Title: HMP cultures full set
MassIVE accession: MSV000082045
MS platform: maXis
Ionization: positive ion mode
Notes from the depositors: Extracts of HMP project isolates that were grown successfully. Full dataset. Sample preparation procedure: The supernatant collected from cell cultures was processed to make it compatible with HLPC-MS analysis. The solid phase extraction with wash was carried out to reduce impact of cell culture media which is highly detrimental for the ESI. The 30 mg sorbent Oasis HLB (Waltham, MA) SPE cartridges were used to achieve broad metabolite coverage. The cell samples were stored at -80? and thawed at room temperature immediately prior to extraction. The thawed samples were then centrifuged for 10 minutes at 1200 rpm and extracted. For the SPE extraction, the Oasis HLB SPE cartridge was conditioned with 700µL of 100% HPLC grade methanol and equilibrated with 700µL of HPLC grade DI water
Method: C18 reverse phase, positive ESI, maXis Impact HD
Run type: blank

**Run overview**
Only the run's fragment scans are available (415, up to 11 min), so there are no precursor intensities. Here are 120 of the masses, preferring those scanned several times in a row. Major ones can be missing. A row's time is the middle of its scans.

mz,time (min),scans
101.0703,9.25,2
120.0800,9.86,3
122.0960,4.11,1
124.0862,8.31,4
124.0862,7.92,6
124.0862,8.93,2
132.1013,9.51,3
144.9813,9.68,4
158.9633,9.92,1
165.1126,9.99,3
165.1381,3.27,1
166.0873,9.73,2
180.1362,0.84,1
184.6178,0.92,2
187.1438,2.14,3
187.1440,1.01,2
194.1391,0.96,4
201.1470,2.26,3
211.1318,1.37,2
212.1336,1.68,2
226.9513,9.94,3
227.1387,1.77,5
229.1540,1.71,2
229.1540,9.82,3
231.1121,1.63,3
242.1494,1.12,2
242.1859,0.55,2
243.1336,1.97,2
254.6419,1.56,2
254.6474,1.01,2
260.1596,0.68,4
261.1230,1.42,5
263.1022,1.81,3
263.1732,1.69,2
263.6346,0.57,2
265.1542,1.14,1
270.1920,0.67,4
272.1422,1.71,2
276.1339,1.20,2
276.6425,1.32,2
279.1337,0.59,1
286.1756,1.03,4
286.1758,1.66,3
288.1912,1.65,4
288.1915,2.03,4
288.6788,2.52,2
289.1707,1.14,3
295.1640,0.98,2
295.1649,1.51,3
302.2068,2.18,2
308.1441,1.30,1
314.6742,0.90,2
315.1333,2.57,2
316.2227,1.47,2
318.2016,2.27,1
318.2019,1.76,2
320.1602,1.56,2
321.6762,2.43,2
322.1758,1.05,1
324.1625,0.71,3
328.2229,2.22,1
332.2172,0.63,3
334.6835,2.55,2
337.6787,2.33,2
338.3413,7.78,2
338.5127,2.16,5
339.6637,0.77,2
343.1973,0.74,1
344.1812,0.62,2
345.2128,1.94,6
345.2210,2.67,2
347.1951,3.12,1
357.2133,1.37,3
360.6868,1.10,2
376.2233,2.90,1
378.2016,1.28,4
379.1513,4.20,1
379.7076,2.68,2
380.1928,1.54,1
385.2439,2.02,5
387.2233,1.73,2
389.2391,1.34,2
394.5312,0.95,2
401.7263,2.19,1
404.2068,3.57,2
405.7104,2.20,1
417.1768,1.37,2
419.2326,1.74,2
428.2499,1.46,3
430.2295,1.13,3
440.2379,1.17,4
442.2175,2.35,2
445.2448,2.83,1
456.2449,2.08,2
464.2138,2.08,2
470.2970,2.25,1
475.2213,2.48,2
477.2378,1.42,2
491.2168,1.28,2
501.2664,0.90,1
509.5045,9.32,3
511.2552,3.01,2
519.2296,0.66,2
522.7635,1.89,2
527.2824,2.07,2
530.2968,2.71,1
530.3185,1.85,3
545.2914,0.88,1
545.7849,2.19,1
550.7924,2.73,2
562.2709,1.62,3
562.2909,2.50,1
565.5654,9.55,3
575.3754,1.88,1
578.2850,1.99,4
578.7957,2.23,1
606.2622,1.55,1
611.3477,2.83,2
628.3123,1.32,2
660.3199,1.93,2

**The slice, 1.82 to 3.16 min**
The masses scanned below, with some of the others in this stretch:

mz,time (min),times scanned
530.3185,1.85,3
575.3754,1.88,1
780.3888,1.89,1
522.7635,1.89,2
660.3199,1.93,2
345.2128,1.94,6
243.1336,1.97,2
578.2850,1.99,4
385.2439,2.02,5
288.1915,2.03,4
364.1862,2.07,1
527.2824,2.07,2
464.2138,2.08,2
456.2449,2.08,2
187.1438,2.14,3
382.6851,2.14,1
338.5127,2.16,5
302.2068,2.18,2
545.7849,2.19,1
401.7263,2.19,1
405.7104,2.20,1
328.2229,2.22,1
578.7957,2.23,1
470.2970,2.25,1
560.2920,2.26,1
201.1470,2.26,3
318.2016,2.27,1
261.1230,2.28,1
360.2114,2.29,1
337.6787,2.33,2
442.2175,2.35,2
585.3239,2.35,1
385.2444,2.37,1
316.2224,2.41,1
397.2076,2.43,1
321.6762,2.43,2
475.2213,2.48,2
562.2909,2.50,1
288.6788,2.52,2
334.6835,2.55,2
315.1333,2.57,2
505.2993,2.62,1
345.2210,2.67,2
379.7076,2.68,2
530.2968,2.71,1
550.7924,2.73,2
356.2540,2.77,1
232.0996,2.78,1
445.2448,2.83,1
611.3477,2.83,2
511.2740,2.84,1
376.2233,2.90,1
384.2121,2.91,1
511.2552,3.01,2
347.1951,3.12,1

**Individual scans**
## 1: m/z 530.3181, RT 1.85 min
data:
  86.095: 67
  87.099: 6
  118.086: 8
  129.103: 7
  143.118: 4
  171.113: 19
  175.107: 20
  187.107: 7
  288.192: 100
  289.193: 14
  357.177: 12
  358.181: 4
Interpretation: Ion formula probably C24H44N5O8+.
Annotated peaks:
357.177 C15H25N4O6+
288.192 C13H26N3O4+
187.107 C8H15N2O3+
175.107 C7H15N2O3+
171.113 C8H15N2O2+
143.118 C7H15N2O+
118.086 C5H12NO2+
86.095 C5H12N+

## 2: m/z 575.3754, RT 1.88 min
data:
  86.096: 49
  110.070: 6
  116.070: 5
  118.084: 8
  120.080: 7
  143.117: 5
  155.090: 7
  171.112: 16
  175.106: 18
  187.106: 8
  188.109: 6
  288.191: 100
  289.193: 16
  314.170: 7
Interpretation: Ion formula probably C26H51N6O8+.
Annotated peaks:
314.170 C14H24N3O5+
288.191 C13H26N3O4+
171.112 C8H15N2O2+
143.117 C7H15N2O+
116.070 C5H10NO2+
86.096 C5H12N+

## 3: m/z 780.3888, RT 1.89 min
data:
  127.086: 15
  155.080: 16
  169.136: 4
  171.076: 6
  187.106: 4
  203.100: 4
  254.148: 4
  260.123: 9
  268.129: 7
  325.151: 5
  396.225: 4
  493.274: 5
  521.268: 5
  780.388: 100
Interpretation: Ion C34H54N9O12+, likely [M+H]+ of C34H53N9O12; structure open.
Annotated peaks:
780.388 precursor
187.106 C8H15N2O3+
171.076 C7H11N2O3+
127.086 C6H11N2O+

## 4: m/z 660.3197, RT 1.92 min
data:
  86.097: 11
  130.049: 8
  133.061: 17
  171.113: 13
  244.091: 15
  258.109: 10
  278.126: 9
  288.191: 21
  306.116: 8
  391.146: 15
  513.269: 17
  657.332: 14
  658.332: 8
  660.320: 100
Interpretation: Ion C27H46N7O12+, likely [M+H]+ of C27H45N7O12; structure open.
Annotated peaks:
660.320 precursor
391.146 C14H23N4O9+
244.091 C9H14N3O5+
171.113 C8H15N2O2+
133.061 C4H9N2O3+
130.049 C5H8NO3+
86.097 C5H12N+

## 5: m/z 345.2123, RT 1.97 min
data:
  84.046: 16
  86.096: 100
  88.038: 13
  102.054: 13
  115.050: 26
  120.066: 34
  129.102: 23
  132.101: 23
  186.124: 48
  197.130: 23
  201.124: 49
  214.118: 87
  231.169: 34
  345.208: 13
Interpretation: Ion formula probably C15H29N4O5+. This scan alone may not settle the call.
Structure candidates for C15H28N4O5 [M+H]+, most likely first:
8% Asn-Val-Ile, CCC(C)C(NC(=O)C(NC(=O)C(N)CC(N)=O)C(C)C)C(=O)O
3% Asn-Val-Leu, CC(C)CC(NC(=O)C(NC(=O)C(N)CC(N)=O)C(C)C)C(=O)O
3% CC(C)CC(NC(=O)C(NC(=O)CNC(=O)CN)C(C)C)C(=O)O (in silico)
86% something else
Annotated peaks:
345.208 precursor
231.169 C11H23N2O3+
214.118 C9H16N3O3+
201.124 C9H17N2O3+
186.124 C8H16N3O2+
132.101 C6H14NO2+
115.050 C4H7N2O2+
102.054 C4H8NO2+
88.038 C3H6NO2+
86.096 C5H12N+

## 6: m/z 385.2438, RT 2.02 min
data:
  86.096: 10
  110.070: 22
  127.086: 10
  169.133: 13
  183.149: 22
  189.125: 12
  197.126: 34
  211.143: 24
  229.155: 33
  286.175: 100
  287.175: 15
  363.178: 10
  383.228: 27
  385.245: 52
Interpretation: Ion C18H33N4O5+, likely [M+H]+ of C18H32N4O5; structure open.
Annotated peaks:
385.245 precursor
287.175 C17H23N2O2+
286.175 C13H24N3O4+ loss of C5H9NO
229.155 C11H21N2O3+
211.143 C11H19N2O2+
189.125 C11H15N3+•
183.149 C10H19N2O+
169.133 C9H17N2O+
127.086 C6H11N2O+
110.070 C5H8N3+
86.096 C5H12N+

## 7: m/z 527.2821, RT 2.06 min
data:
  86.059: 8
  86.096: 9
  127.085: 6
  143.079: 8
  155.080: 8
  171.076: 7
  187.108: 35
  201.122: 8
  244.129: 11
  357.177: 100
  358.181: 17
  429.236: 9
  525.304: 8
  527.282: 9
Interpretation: Ion C23H39N6O8+, likely [M+H]+ of C23H38N6O8; structure open.
Structure candidates for C23H38N6O8 [M+H]+, most likely first:
8% CC(C)CC(NC(=O)CN)C(=O)N1CC(O)CC1C(=O)NCC(=O)N1CCCC1C(=O)NC(C)C(=O)O (in silico)
4% CCC(C)C(NC(=O)CN)C(=O)N1CC(O)CC1C(=O)NCC(=O)N1CCCC1C(=O)NC(C)C(=O)O (in silico)
88% something else
Annotated peaks:
527.282 precursor
357.177 C15H25N4O6+
244.129 C10H18N3O4+
201.122 C9H17N2O3+
187.108 C8H15N2O3+
171.076 C7H11N2O3+
127.085 C6H11N2O+
86.096 C5H12N+
86.059 C4H8NO+

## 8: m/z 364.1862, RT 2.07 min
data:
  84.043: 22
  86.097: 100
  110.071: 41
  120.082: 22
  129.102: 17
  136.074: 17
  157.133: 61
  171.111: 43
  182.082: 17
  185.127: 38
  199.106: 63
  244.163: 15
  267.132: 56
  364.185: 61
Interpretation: Ion formula probably C18H26N3O5+.
Annotated peaks:
364.185 precursor
267.132 C13H19N2O4+ loss of C5H7NO
244.163 C11H22N3O3+
199.106 C9H15N2O3+
185.127 C9H17N2O2+
182.082 C9H12NO3+
171.111 C8H15N2O2+
157.133 C8H17N2O+
136.074 C8H10NO+
110.071 C5H8N3+
86.097 C5H12N+
84.043 C4H6NO+

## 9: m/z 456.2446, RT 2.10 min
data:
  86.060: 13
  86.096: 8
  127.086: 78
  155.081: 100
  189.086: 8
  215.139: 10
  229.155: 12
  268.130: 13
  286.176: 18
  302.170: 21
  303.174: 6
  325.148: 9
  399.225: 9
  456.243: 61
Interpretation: Ion C20H34N5O7+, likely [M+H]+ of C20H33N5O7; structure open.
Annotated peaks:
456.243 precursor
399.225 C18H31N4O6+ loss of C2H3NO
325.148 C14H21N4O5+
302.170 C13H24N3O5+
286.176 C13H24N3O4+
229.155 C11H21N2O3+
215.139 C10H19N2O3+
189.086 C7H13N2O4+
155.081 C7H11N2O2+
127.086 C6H11N2O+
86.096 C5H12N+
86.060 C4H8NO+

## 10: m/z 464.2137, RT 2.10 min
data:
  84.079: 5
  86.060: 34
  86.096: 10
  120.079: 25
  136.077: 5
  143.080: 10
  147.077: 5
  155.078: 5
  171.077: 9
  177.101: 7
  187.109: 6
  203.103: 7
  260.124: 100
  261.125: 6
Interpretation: Ion C21H30N5O7+, likely [M+H]+ of C21H29N5O7; structure open.
Structure candidates for C21H29N5O7 [M+H]+, most likely first:
22% CC(NC(=O)CNC(=O)C1CC(O)CN1C(=O)C(Cc1ccccc1)NC(=O)CN)C(=O)O (in silico)
78% something else
Annotated peaks:
260.124 C10H18N3O5+
203.103 C8H15N2O4+
177.101 C10H13N2O+
171.077 C7H11N2O3+
147.077 C5H11N2O3+
86.096 C5H12N+
86.060 C4H8NO+
84.079 C5H10N+

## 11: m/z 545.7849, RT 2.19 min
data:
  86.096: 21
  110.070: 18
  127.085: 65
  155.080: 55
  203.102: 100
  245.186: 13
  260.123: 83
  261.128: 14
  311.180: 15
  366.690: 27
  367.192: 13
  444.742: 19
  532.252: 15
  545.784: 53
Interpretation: Low-mass fragments fit 86.096 C5H12N+.

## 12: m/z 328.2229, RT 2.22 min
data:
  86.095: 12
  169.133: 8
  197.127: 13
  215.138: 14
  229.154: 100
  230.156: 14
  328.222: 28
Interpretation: Ion C16H30N3O4+, likely [M+H]+ of C16H29N3O4; structure open.
Structure candidates for C16H29N3O4 [M+H]+, most likely first:
50% Diprotin B, CC(C)CC(NC(=O)C1CCCN1C(=O)C(N)C(C)C)C(=O)O
31% CCC(C)C(NC(=O)C1CCCN1C(=O)C(N)C(C)C)C(=O)O
19% something else
Annotated peaks:
328.222 precursor
229.154 C11H21N2O3+ loss of C5H9NO
215.138 C10H19N2O3+
197.127 C10H17N2O2+
169.133 C9H17N2O+
86.095 C5H12N+

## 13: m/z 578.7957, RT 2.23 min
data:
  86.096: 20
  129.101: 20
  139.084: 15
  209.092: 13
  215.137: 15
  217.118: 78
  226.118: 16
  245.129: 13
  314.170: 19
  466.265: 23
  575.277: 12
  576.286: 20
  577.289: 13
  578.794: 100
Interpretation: Low-mass fragments fit 86.096 C5H12N+.

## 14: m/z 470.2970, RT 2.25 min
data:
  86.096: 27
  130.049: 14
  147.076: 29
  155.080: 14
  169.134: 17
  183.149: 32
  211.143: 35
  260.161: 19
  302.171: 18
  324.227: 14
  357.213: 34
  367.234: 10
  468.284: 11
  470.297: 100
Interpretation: Ion C22H40N5O6+, likely [M+H]+ of C22H39N5O6; structure open.
Annotated peaks:
470.297 precursor
367.234 C18H31N4O4+
357.213 C16H29N4O5+
324.227 C17H30N3O3+
302.171 C13H24N3O5+
211.143 C11H19N2O2+
183.149 C10H19N2O+
169.134 C9H17N2O+
155.080 C7H11N2O2+
147.076 C5H11N2O3+
130.049 C5H8NO3+
86.096 C5H12N+

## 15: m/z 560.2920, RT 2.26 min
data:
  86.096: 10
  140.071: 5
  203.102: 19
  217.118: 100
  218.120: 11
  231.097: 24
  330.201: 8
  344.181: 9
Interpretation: Ion C24H42N5O10+, likely [M+H]+ of C24H41N5O10; structure open.
Structure candidates for C24H41N5O10 [M+H]+, most likely first:
12% CCC(C)C(NC(=O)C(CCC(=O)O)NC(=O)C(N)C(C)O)C(=O)N1CCCC1C(=O)NC(C(=O)O)C(C)O (in silico)
7% CC(C)CC(NC(=O)C(CCC(=O)O)NC(=O)C(N)C(C)O)C(=O)N1CCCC1C(=O)NC(C(=O)O)C(C)O (in silico)
81% something else
Annotated peaks:
344.181 C15H26N3O6+
330.201 C15H28N3O5+
231.097 C9H15N2O5+
217.118 C9H17N2O4+
203.102 C8H15N2O4+
140.071 C7H10NO2+
86.096 C5H12N+

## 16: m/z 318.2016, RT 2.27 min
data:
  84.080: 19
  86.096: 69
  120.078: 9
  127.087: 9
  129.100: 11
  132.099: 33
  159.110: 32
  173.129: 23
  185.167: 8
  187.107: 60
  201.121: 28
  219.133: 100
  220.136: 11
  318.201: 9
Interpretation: Ion C14H28N3O5+, likely [M+H]+ of C14H27N3O5; structure open. Class: Polypeptides.
Annotated peaks:
318.201 precursor
219.133 C9H19N2O4+ loss of C5H9NO
187.107 C8H15N2O3+
173.129 C8H17N2O2+
86.096 C5H12N+
84.080 C5H10N+

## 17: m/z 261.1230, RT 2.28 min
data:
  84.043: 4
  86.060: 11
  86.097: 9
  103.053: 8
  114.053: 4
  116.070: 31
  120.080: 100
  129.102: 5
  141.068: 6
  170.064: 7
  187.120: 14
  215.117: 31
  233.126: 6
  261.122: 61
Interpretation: The ion is C14H17N2O3+.
Annotated peaks:
261.122 precursor
233.126 C13H17N2O2+ loss of CO
215.117 C13H15N2O+ loss of CH2O2
116.070 C5H10NO2+
103.053 C8H7+
86.097 C5H12N+
86.060 C4H8NO+
84.043 C4H6NO+

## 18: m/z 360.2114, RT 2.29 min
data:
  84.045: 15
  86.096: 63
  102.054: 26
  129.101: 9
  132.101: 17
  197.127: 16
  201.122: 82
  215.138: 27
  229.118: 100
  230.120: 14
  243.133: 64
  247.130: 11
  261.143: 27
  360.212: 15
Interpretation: Ion C16H30N3O6+, likely [M+H]+ of C16H29N3O6; structure open.
Annotated peaks:
261.143 C11H21N2O5+ loss of C5H9NO
247.130 C10H19N2O5+
243.133 C11H19N2O4+
229.118 C10H17N2O4+
215.138 C10H19N2O3+
201.122 C9H17N2O3+
197.127 C10H17N2O2+
132.101 C6H14NO2+
102.054 C4H8NO2+
86.096 C5H12N+
84.045 C4H6NO+

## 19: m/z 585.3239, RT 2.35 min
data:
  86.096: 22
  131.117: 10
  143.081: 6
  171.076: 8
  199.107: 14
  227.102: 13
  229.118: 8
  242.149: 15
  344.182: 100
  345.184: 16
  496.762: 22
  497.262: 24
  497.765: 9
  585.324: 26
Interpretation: Ion C26H45N6O9+, likely [M+H]+ of C26H44N6O9; structure open.
Annotated peaks:
585.324 precursor
344.182 C15H26N3O6+
242.149 C11H20N3O3+
199.107 C9H15N2O3+
171.076 C7H11N2O3+
143.081 C6H11N2O2+
131.117 C6H15N2O+
86.096 C5H12N+

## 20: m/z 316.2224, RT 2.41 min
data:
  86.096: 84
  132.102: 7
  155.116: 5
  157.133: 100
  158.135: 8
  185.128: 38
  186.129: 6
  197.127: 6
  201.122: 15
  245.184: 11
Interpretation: Ion C15H30N3O4+, likely [M+H]+ of C15H29N3O4; structure open.
Structure candidates for C15H29N3O4 [M+H]+, most likely first:
8% Ala-Ile-Ile, CCC(C)C(NC(=O)C(NC(=O)C(C)N)C(C)CC)C(=O)O
6% Ala-Ile-Leu, CCC(C)C(NC(=O)C(C)N)C(=O)NC(CC(C)C)C(=O)O
5% Ala-Leu-Ile, CCC(C)C(NC(=O)C(CC(C)C)NC(=O)C(C)N)C(=O)O
3% Ala-Leu-Leu, CC(C)CC(NC(=O)C(CC(C)C)NC(=O)C(C)N)C(=O)O
78% something else
Annotated peaks:
245.184 C12H25N2O3+ loss of C3H5NO
201.122 C9H17N2O3+
197.127 C10H17N2O2+
185.128 C9H17N2O2+
157.133 C8H17N2O+
132.102 C6H14NO2+
86.096 C5H12N+

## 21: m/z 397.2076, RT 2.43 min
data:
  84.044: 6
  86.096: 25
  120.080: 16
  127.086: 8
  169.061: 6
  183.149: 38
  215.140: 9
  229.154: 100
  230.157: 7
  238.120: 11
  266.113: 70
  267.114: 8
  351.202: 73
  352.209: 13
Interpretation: Ion C18H29N4O6+, likely [M+H]+ of C18H28N4O6; structure open. Class: Polypeptides.
Structure candidates for C18H28N4O6 [M+H]+, most likely first:
18% CCC(C)C(NC(=O)C1CCCN1C(=O)CNC(=O)C1CCC(=O)N1)C(=O)O (in silico)
5% CC(C)CC(NC(=O)C1CCCN1C(=O)CNC(=O)C1CCC(=O)N1)C(=O)O (in silico)
77% something else
Annotated peaks:
352.209 C17H28N4O4+•
351.202 C17H27N4O4+ loss of CH2O2
266.113 C12H16N3O4+
229.154 C11H21N2O3+
215.140 C10H19N2O3+
183.149 C10H19N2O+
169.061 C7H9N2O3+
127.086 C6H11N2O+
86.096 C5H12N+
84.044 C4H6NO+

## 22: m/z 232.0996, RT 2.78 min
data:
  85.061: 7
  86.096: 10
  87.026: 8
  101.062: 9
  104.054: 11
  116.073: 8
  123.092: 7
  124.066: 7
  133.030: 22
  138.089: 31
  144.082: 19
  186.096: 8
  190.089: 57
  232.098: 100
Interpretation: Ion formula probably C10H18NO3S+. This scan alone may not settle the call.

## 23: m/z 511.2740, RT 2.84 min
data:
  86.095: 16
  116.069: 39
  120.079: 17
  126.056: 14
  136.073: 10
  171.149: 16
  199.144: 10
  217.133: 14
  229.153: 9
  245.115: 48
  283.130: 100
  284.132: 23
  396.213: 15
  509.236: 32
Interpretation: Ion C24H39N4O8+, likely [M+H]+ of C24H38N4O8; structure open. This scan alone may not settle the call.
Annotated peaks:
396.213 C19H30N3O6+
283.130 C13H19N2O5+
229.153 C11H21N2O3+
217.133 C13H17N2O+
199.144 C10H19N2O2+
171.149 C9H19N2O+
86.095 C5H12N+

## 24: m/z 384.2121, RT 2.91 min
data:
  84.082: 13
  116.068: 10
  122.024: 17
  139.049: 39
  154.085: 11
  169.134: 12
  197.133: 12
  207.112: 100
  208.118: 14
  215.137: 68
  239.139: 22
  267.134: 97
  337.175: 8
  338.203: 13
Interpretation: Ion formula probably C18H30N3O6+.
Annotated peaks:
337.175 C17H25N2O5+ loss of CH5NO
267.134 C13H19N2O4+
239.139 C12H19N2O3+
215.137 C10H19N2O3+
207.112 C11H15N2O2+
197.133 C15H17+
169.134 C9H17N2O+
154.085 C8H12NO2+
139.049 C6H7N2O2+
122.024 C6H4NO2+

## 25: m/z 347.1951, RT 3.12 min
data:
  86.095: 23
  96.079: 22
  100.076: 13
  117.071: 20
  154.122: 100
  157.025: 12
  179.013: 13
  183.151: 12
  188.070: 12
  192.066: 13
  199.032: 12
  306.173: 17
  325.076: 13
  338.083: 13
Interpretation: Low-mass fragments fit 117.071 C9H9+, 100.076 C5H10NO+, 86.095 C5H12N+. Tentative formulas, best first: C19H27N2O4+ 0.15.

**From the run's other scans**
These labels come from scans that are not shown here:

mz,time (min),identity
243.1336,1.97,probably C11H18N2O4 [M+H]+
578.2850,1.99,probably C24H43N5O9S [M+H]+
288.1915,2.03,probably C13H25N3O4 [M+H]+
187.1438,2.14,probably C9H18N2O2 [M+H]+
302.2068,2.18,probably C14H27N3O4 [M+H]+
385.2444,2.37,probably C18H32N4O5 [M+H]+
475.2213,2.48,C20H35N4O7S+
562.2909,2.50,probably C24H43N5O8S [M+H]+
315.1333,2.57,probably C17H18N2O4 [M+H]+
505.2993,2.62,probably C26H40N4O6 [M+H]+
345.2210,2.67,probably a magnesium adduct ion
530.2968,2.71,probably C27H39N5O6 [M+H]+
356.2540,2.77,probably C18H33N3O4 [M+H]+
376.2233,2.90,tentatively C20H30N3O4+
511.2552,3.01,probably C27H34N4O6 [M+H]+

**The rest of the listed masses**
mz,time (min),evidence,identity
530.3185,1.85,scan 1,tentatively C24H44N5O8+
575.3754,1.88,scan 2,tentatively C26H51N6O8+
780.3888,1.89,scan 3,probably C34H53N9O12 [M+H]+
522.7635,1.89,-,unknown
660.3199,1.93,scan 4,probably C27H45N7O12 [M+H]+
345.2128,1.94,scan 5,tentatively C15H29N4O5+
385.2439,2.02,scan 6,probably C18H32N4O5 [M+H]+
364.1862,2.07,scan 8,tentatively C18H26N3O5+
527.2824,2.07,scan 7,probably C23H38N6O8 [M+H]+
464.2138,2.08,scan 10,probably C21H29N5O7 [M+H]+
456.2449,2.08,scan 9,probably C20H33N5O7 [M+H]+
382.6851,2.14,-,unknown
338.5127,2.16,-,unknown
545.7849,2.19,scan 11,unknown
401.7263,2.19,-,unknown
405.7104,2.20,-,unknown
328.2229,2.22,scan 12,probably C16H29N3O4 [M+H]+
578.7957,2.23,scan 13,unknown
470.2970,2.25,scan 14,probably C22H39N5O6 [M+H]+
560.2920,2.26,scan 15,probably C24H41N5O10 [M+H]+
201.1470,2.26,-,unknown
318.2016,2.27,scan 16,probably C14H27N3O5 [M+H]+
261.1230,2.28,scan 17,C14H17N2O3+
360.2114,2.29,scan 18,probably C16H29N3O6 [M+H]+
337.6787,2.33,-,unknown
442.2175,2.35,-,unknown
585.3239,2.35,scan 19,probably C26H44N6O9 [M+H]+
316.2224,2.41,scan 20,probably C15H29N3O4 [M+H]+
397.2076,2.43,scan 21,probably C18H28N4O6 [M+H]+
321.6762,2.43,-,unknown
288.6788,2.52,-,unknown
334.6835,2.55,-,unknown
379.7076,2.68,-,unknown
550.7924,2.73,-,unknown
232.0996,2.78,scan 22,tentatively C10H18NO3S+
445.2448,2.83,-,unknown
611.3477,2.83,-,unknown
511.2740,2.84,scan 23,probably C24H38N4O8 [M+H]+
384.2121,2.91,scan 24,tentatively C18H30N3O6+
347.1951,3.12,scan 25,unknown